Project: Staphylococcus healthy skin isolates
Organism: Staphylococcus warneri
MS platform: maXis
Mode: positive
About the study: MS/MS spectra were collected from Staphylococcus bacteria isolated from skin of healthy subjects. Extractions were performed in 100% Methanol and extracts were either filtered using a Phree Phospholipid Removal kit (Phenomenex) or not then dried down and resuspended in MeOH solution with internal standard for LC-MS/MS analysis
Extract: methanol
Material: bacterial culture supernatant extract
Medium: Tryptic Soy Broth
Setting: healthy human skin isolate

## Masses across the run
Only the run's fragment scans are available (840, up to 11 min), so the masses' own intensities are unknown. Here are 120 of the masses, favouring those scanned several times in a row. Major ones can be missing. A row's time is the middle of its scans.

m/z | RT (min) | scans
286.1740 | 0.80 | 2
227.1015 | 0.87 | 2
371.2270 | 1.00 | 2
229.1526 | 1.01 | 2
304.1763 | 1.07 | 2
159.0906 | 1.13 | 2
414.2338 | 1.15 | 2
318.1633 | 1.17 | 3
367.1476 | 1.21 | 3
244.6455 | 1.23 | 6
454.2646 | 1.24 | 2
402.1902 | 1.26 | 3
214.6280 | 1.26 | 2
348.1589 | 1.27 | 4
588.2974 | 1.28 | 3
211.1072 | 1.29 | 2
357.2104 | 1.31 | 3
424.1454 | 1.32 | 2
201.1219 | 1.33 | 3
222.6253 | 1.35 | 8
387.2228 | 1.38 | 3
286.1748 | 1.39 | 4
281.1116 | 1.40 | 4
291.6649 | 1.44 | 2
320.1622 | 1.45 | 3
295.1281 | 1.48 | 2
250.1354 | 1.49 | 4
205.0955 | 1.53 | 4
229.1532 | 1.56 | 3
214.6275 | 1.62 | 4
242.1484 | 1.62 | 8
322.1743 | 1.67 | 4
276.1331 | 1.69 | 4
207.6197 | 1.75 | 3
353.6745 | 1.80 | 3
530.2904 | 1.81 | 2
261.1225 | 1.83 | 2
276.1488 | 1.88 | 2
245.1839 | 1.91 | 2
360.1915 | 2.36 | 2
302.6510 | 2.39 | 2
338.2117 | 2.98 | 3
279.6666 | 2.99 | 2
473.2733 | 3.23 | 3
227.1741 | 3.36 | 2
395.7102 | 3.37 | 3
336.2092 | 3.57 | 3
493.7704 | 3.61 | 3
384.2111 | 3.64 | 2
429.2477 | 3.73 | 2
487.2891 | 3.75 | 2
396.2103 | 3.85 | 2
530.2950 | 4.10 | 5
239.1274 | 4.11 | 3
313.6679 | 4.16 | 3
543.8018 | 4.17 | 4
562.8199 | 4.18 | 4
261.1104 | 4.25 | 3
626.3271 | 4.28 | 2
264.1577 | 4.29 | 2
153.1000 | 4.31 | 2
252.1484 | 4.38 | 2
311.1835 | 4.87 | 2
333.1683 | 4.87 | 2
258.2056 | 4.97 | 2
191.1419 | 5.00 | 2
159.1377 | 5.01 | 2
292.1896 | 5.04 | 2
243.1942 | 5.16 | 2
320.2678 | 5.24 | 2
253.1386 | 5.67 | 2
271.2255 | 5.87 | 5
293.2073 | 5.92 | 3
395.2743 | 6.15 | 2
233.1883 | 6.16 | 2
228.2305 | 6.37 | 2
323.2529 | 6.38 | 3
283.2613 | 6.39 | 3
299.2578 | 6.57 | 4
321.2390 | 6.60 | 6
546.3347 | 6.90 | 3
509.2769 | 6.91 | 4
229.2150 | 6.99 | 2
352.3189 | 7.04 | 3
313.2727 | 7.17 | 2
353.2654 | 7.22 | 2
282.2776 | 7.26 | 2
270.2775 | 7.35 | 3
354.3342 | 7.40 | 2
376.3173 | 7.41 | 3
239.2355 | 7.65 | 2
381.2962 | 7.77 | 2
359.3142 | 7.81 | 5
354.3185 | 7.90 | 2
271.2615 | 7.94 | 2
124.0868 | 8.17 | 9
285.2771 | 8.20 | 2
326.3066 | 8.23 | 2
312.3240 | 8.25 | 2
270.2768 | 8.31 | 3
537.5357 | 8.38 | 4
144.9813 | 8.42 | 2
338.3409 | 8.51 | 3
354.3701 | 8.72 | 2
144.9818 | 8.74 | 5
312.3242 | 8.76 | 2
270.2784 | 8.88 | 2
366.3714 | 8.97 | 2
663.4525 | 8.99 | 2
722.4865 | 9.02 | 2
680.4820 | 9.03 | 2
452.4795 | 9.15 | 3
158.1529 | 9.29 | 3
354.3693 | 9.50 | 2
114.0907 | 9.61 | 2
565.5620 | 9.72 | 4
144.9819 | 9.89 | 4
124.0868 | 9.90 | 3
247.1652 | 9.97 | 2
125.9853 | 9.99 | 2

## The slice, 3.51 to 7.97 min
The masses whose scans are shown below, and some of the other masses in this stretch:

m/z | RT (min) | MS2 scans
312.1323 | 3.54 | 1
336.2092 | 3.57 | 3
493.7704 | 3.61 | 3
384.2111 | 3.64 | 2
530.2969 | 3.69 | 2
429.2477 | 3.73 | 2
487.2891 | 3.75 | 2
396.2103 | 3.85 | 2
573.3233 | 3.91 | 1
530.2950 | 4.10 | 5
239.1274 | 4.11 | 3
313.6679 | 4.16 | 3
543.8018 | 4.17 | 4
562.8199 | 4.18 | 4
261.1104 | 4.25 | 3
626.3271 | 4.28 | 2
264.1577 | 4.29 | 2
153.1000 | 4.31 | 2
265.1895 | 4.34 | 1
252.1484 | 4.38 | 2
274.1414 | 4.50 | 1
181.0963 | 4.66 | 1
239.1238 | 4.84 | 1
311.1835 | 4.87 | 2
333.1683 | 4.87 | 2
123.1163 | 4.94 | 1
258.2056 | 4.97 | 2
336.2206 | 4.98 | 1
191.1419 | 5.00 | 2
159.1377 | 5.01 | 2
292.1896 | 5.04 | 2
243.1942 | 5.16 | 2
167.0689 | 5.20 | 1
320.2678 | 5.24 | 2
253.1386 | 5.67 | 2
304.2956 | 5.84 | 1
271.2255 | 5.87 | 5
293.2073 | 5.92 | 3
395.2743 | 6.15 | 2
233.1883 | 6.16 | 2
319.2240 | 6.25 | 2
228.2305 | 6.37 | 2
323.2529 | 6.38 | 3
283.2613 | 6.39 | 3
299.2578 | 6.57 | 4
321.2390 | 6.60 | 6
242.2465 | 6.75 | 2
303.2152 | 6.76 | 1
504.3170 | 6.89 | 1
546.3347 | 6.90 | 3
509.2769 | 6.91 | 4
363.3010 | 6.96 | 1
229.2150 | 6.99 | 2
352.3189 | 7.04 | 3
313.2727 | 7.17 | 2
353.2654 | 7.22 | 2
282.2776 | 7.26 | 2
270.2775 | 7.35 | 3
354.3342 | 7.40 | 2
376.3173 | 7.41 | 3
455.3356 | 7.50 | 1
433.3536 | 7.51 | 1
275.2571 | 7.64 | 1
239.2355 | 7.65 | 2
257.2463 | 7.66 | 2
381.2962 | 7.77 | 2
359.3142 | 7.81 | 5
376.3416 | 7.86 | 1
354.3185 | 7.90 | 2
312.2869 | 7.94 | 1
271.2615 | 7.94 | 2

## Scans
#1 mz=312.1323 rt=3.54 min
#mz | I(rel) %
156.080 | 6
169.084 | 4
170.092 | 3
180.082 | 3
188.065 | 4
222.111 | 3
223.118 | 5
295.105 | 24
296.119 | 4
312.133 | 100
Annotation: Ion formula probably C17H18N3O3+. A better scan would help confirm this. Estimated probability 0.76.
Peak formulas, by exact mass: 156.080 = C11H10N+ | 170.092 = C7H12N3O2+ | 180.082 = C13H10N+ | 295.105 = C17H15N2O3+ (loss of NH3) | 312.133 = C17H18N3O3+ precursor

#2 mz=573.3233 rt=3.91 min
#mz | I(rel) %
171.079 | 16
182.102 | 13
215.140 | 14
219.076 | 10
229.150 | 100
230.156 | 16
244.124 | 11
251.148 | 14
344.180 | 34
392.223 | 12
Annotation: No confident formula. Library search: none.

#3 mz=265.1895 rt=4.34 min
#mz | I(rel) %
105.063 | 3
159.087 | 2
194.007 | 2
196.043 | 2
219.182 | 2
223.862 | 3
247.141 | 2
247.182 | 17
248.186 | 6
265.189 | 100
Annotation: Ion formula C15H25N2O2+; adduct and structure open. Estimated probability 0.94.
Peak formulas, by exact mass: 247.182 = C15H23N2O+ (loss of H2O) | 265.189 = C15H25N2O2+ precursor

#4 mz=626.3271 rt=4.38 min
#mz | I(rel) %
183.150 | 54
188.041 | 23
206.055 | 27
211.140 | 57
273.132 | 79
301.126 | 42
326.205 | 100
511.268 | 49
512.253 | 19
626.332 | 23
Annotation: Ion C31H44N7O7+, likely [M+H]+ of C31H43N7O7; structure open. Estimated probability 0.93.
Peak formulas, by exact mass: 183.150 = C10H19N2O+ | 206.055 = C9H8N3O3+ | 211.140 = C6H19N4O4+ | 512.253 = C26H34N5O6+ | 626.332 = C31H44N7O7+ precursor

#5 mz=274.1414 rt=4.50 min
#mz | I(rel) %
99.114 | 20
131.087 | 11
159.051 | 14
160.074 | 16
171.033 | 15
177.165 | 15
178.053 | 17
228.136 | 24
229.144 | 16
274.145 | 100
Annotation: Losses from the precursor: CH2O2 to 228.136. No confident formula. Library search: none.

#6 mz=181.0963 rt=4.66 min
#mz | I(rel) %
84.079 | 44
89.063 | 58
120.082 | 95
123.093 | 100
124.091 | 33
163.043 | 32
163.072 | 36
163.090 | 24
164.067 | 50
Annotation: Ion formula probably C9H13N2O2+. Estimated probability 0.51.
Peak formulas, by exact mass: 84.079 = C5H10N+ (loss of C4H3NO2) | 120.082 = C8H10N+ (loss of CH3NO2) | 123.093 = C7H11N2+ (loss of C2H2O2)

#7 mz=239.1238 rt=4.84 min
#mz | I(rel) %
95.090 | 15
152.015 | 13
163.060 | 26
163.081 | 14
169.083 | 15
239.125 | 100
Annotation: Ion formula C11H20NaO4+; adduct and structure open. This ion alone may not settle the call.

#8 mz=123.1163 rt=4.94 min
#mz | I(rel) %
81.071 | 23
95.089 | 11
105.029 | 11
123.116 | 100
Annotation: Ion formula C9H15+; adduct and structure open. Estimated probability 0.92.
Peak formulas, by exact mass: 81.071 = C6H9+ (loss of C3H6) | 123.116 = C9H15+ precursor

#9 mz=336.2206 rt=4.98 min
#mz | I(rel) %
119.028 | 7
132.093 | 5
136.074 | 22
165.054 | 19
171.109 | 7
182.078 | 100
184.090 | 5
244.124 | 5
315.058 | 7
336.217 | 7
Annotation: Ranked ion formulas (unconfirmed): C16H34NO4S+ 0.10. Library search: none.

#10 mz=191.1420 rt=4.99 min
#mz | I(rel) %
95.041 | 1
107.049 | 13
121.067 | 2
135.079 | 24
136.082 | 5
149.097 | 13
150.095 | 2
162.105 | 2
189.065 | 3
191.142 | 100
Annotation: Ion formula C13H19O+; adduct and structure open. Estimated probability 1.00.
Peak formulas, by exact mass: 107.049 = C7H7O+ (loss of C6H12) | 135.079 = C9H11O+ (loss of C4H8) | 149.097 = C10H13O+ (loss of C3H6) | 191.142 = C13H19O+ precursor

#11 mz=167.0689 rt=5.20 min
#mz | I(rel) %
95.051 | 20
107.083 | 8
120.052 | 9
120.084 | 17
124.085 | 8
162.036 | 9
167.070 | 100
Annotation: Ion formula C9H11O3+; adduct and structure open. A better scan would help confirm this.

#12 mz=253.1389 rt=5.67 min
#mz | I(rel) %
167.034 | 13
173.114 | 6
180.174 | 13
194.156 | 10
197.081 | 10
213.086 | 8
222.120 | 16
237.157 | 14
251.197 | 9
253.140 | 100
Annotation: Ion formula C12H22NaO4+; adduct and structure open. This ion alone may not settle the call.

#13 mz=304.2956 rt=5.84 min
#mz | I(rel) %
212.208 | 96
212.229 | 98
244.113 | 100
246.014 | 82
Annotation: Ion formula probably C21H38N+. A better scan would help confirm this.

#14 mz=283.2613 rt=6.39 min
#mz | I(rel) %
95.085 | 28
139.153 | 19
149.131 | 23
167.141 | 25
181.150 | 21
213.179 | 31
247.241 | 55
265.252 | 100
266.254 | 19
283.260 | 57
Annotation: Ion formula C18H35O2+; adduct and structure open. Estimated probability 0.97.
Peak formulas, by exact mass: 95.085 = C7H11+ | 149.131 = C11H17+ | 247.241 = C18H31+ (loss of 2 H2O) | 265.252 = C18H33O+ (loss of H2O) | 283.260 = C18H35O2+ precursor

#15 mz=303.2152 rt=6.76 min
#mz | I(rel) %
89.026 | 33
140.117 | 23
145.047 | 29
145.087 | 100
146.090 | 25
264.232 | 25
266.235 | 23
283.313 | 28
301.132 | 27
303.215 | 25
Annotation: Ion formula C16H31O5+; adduct and structure open. A better scan would help confirm this. Much of the strong signal is not assigned to this ion.

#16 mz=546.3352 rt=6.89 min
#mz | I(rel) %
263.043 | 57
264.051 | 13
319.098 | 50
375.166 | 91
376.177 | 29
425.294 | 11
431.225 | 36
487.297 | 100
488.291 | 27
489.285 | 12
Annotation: Ranked ion formulas (unconfirmed): C30H48N3O4S+ 0.13. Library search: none.

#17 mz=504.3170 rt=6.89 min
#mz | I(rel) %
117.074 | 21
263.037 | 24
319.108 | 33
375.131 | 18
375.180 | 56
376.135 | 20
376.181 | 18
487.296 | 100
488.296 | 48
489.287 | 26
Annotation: Ion formula probably C31H42N3O3+. A better scan would help confirm this.

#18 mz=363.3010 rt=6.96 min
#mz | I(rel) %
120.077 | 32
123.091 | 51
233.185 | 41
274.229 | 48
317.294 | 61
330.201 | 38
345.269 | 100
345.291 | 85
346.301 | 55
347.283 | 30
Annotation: Losses from the precursor: H2O to 345.291, CH2O2 to 317.294. Ranked ion formulas (unconfirmed): C22H39N2O2+ 0.66. The first would be C22H38N2O2 as [M+H]+. Under C22H39N2O2+: assigned product ions: 345.291 C22H37N2O+, 317.294 C21H37N2+, 123.091 C7H11N2+. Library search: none.

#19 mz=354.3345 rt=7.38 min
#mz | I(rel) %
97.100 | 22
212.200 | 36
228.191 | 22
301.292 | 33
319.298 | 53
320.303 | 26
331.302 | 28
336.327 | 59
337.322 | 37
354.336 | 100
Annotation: Ion formula C22H44NO2+; adduct and structure open. Estimated probability 0.94.
Peak formulas, by exact mass: 97.100 = C7H13+ | 212.200 = C13H26NO+ | 301.292 = C22H37+ (loss of 2 H2O + NH3) | 319.298 = C22H39O+ (loss of H2O + NH3) | 336.327 = C22H42NO+ (loss of H2O) | 354.336 = C22H44NO2+ precursor

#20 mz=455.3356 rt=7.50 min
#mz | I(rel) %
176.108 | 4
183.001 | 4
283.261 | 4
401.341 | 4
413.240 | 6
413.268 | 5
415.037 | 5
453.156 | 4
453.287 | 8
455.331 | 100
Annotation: Ion formula probably C24H48NaO6+. This ion alone may not settle the call.

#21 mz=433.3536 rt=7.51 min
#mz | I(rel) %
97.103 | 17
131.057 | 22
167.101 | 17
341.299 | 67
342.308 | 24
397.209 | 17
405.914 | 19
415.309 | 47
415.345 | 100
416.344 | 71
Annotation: Tentatively 3-(2,3-Dihydroxypropoxy)-2-hydroxypropyl stearate, CCCCCCCCCCCCCCCCCC(=O)OCC(O)COCC(O)CO or a related isomer (C24H48O6, [M+H]+). Much of the strong signal is not assigned to this ion.

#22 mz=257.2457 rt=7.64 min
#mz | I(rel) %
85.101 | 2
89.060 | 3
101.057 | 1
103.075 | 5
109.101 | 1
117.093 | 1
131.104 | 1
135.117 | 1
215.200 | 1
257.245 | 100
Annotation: Ion C16H33O2+, likely [M+H]+ of C16H32O2; structure open. Estimated probability 0.99.
Peak formulas, by exact mass: 85.101 = C6H13+ | 103.075 = C5H11O2+ | 109.101 = C8H13+ | 135.117 = C10H15+ | 215.200 = C13H27O2+ (loss of C3H6) | 257.245 = C16H33O2+ precursor
Possible structures for C16H32O2 [M+H]+ (probability): Methyl pentadecanoate, CCCCCCCCCCCCCCC(=O)OC (47%) | not listed (53%)

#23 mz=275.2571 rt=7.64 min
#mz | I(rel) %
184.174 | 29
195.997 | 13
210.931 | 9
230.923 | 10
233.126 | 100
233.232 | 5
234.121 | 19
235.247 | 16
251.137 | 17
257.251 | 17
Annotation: Ion formula probably C16H35O3+. This ion alone may not settle the call. Much of the strong signal is not assigned to this ion.

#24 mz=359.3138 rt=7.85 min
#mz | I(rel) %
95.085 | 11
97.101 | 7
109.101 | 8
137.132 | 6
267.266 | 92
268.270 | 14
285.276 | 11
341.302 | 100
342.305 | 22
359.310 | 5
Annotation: Ion formula C21H43O4+; adduct and structure open. Estimated probability 1.00.
Peak formulas, by exact mass: 95.085 = C7H11+ | 97.101 = C7H13+ | 109.101 = C8H13+ | 137.132 = C10H17+ | 267.266 = C18H35O+ (loss of C3H8O3) | 285.276 = C18H37O2+ (loss of C3H6O2) | 341.302 = C21H41O3+ (loss of H2O)

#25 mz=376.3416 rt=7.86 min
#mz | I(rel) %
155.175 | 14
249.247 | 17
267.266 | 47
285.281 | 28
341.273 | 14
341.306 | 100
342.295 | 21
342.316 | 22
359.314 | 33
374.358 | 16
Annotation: A weak lead: MG 18:0, C21H42O4, [M+NH4]+. Estimated probability 0.54.
Peak formulas, by exact mass: 267.266 = C18H35O+ | 285.281 = C18H37O2+ (loss of C3H9NO2) | 341.306 = C21H41O3+ (loss of H2O + NH3) | 359.314 = C21H43O4+ (loss of NH3)

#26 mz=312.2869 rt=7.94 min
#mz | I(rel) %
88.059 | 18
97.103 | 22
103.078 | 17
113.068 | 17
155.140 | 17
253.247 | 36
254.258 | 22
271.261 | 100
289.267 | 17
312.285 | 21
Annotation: Ion formula probably C19H38NO2+. A better scan would help confirm this. Much of the strong signal is not assigned to this ion.

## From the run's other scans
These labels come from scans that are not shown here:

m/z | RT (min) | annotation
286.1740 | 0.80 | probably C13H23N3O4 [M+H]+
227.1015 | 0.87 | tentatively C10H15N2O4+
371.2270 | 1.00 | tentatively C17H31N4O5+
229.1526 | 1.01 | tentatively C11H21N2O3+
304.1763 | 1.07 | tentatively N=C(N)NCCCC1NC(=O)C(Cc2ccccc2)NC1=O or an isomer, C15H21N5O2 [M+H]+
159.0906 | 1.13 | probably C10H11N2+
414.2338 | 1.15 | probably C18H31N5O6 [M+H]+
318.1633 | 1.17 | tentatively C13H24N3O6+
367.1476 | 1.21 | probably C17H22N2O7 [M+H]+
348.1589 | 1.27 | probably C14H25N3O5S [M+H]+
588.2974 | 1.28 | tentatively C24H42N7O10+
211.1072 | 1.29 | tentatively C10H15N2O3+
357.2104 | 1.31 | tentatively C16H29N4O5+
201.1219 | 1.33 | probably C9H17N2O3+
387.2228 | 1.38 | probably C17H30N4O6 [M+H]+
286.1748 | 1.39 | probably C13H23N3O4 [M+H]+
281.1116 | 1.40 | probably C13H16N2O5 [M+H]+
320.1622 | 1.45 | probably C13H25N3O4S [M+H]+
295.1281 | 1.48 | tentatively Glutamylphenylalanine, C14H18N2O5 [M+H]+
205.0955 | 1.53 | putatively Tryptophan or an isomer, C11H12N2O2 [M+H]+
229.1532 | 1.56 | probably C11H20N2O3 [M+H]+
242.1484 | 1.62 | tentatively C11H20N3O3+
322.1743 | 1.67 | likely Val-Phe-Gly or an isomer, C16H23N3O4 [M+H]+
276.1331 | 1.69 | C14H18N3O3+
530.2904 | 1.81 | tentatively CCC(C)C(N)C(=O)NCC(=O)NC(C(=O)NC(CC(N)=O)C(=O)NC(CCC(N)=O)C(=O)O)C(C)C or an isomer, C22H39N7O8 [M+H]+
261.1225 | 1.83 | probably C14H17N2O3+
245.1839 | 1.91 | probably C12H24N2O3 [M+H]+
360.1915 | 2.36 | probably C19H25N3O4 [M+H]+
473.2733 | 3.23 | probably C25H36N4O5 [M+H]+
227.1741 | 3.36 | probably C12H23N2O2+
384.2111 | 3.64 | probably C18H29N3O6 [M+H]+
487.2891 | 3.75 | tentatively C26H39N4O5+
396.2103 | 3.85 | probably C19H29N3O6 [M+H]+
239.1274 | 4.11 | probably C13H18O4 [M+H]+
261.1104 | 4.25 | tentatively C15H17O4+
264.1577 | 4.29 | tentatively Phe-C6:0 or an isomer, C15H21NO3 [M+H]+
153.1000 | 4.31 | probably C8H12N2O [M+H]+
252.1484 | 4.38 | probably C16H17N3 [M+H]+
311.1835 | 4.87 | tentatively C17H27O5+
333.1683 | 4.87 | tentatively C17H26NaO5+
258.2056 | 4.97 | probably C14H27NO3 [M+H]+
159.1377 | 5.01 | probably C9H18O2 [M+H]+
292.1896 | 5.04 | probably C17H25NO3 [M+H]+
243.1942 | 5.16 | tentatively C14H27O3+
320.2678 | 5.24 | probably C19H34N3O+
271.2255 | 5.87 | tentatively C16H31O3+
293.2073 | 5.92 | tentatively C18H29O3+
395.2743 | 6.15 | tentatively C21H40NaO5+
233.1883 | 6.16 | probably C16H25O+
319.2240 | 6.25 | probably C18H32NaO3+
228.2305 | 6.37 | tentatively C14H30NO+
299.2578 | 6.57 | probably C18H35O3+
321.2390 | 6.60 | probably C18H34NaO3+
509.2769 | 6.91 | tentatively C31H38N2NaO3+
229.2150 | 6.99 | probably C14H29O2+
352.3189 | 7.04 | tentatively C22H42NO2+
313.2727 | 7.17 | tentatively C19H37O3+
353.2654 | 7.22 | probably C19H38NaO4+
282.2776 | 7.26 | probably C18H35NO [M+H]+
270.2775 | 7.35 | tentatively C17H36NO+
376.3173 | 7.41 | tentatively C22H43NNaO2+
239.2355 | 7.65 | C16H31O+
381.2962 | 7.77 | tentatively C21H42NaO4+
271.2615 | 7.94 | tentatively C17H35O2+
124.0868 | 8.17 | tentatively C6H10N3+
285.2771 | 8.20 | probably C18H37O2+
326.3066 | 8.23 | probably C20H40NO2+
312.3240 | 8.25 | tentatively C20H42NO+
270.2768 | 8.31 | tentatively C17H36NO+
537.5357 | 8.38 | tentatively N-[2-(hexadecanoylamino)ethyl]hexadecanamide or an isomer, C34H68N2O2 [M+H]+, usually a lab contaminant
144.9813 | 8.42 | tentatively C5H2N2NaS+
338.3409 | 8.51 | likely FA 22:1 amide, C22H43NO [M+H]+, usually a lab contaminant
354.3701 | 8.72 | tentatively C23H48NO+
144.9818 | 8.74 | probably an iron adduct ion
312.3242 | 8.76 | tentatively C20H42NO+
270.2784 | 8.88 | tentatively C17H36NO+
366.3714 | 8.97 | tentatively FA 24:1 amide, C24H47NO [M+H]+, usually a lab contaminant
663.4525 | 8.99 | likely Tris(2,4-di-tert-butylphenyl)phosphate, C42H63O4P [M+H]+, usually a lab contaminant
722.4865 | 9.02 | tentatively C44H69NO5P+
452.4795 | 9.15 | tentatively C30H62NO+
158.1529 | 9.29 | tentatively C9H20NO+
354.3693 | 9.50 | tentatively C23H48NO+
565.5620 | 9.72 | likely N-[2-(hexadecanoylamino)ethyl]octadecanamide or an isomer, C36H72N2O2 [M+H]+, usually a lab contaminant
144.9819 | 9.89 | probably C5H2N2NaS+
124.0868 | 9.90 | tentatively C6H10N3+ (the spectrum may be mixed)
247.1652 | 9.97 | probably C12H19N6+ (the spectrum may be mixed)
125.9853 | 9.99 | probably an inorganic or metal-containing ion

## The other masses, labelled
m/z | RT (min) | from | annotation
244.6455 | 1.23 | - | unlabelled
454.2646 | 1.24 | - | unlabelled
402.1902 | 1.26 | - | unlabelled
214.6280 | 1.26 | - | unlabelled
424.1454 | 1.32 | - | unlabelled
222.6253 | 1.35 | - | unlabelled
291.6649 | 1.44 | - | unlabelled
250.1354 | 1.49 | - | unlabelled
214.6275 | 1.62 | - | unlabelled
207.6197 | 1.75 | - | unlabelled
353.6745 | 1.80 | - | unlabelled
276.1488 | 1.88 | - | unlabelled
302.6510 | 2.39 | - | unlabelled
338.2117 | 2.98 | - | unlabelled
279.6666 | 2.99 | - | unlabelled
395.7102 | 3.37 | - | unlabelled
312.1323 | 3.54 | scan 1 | tentatively C17H18N3O3+
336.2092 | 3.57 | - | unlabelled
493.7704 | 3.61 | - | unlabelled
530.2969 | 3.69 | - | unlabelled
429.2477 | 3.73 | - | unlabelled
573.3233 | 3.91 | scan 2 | unlabelled
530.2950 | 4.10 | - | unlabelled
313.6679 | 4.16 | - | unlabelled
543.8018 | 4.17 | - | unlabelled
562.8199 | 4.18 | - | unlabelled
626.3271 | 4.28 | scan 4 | probably C31H43N7O7 [M+H]+
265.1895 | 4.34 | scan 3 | C15H25N2O2+
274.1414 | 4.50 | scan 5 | unlabelled
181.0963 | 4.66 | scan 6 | tentatively C9H13N2O2+
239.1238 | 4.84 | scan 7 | probably C11H20NaO4+
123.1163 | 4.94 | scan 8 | C9H15+
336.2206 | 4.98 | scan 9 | unlabelled
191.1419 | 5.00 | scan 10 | C13H19O+
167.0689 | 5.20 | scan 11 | probably C9H11O3+
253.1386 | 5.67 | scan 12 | probably C12H22NaO4+
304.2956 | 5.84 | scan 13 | tentatively C21H38N+
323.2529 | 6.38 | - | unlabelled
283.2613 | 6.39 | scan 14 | C18H35O2+
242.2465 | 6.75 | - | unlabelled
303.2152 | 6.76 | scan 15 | probably C16H31O5+ (the spectrum may be mixed)
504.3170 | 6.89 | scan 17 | tentatively C31H42N3O3+
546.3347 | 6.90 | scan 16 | unlabelled
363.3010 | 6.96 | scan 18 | unlabelled
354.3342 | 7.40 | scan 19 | C22H44NO2+
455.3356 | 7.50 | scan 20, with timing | probably [M+Na]+ of the molecule that gives 433.3536 (C24H48O6), usually a lab contaminant
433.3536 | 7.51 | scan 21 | tentatively 3-(2,3-Dihydroxypropoxy)-2-hydroxypropyl stearate or an isomer, C24H48O6 [M+H]+ (the spectrum may be mixed), usually a lab contaminant
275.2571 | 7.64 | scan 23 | tentatively C16H35O3+ (the spectrum may be mixed)
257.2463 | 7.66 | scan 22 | probably C16H32O2 [M+H]+
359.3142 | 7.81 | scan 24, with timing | probably [M+H]+ of the molecule that gives 376.3416 (tentatively MG 18:0)
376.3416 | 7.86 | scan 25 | tentatively MG 18:0, C21H42O4 [M+NH4]+
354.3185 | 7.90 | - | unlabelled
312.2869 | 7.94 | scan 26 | tentatively C19H38NO2+ (the spectrum may be mixed)
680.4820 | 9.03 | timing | probably [M+NH4]+ of the molecule that gives 663.4525 (likely Tris(2,4-di-tert-butylphenyl)phosphate), usually a lab contaminant
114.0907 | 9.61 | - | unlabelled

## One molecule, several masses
- At 7.51 min, 2 masses probably come from one molecule, tentatively 3-(2,3-Dihydroxypropoxy)-2-hydroxypropyl stearate or an isomer (C24H48O6), usually a lab contaminant: 433.3536 [M+H]+ and 455.3356 [M+Na]+.
- At 7.86 min, 2 masses probably come from one molecule, tentatively MG 18:0 (C21H42O4): 376.3416 [M+NH4]+ and 359.3142 [M+H]+.
- At 8.99 min, 2 masses probably come from one molecule, likely Tris(2,4-di-tert-butylphenyl)phosphate (C42H63O4P), usually a lab contaminant: 663.4525 [M+H]+ and 680.4820 [M+NH4]+.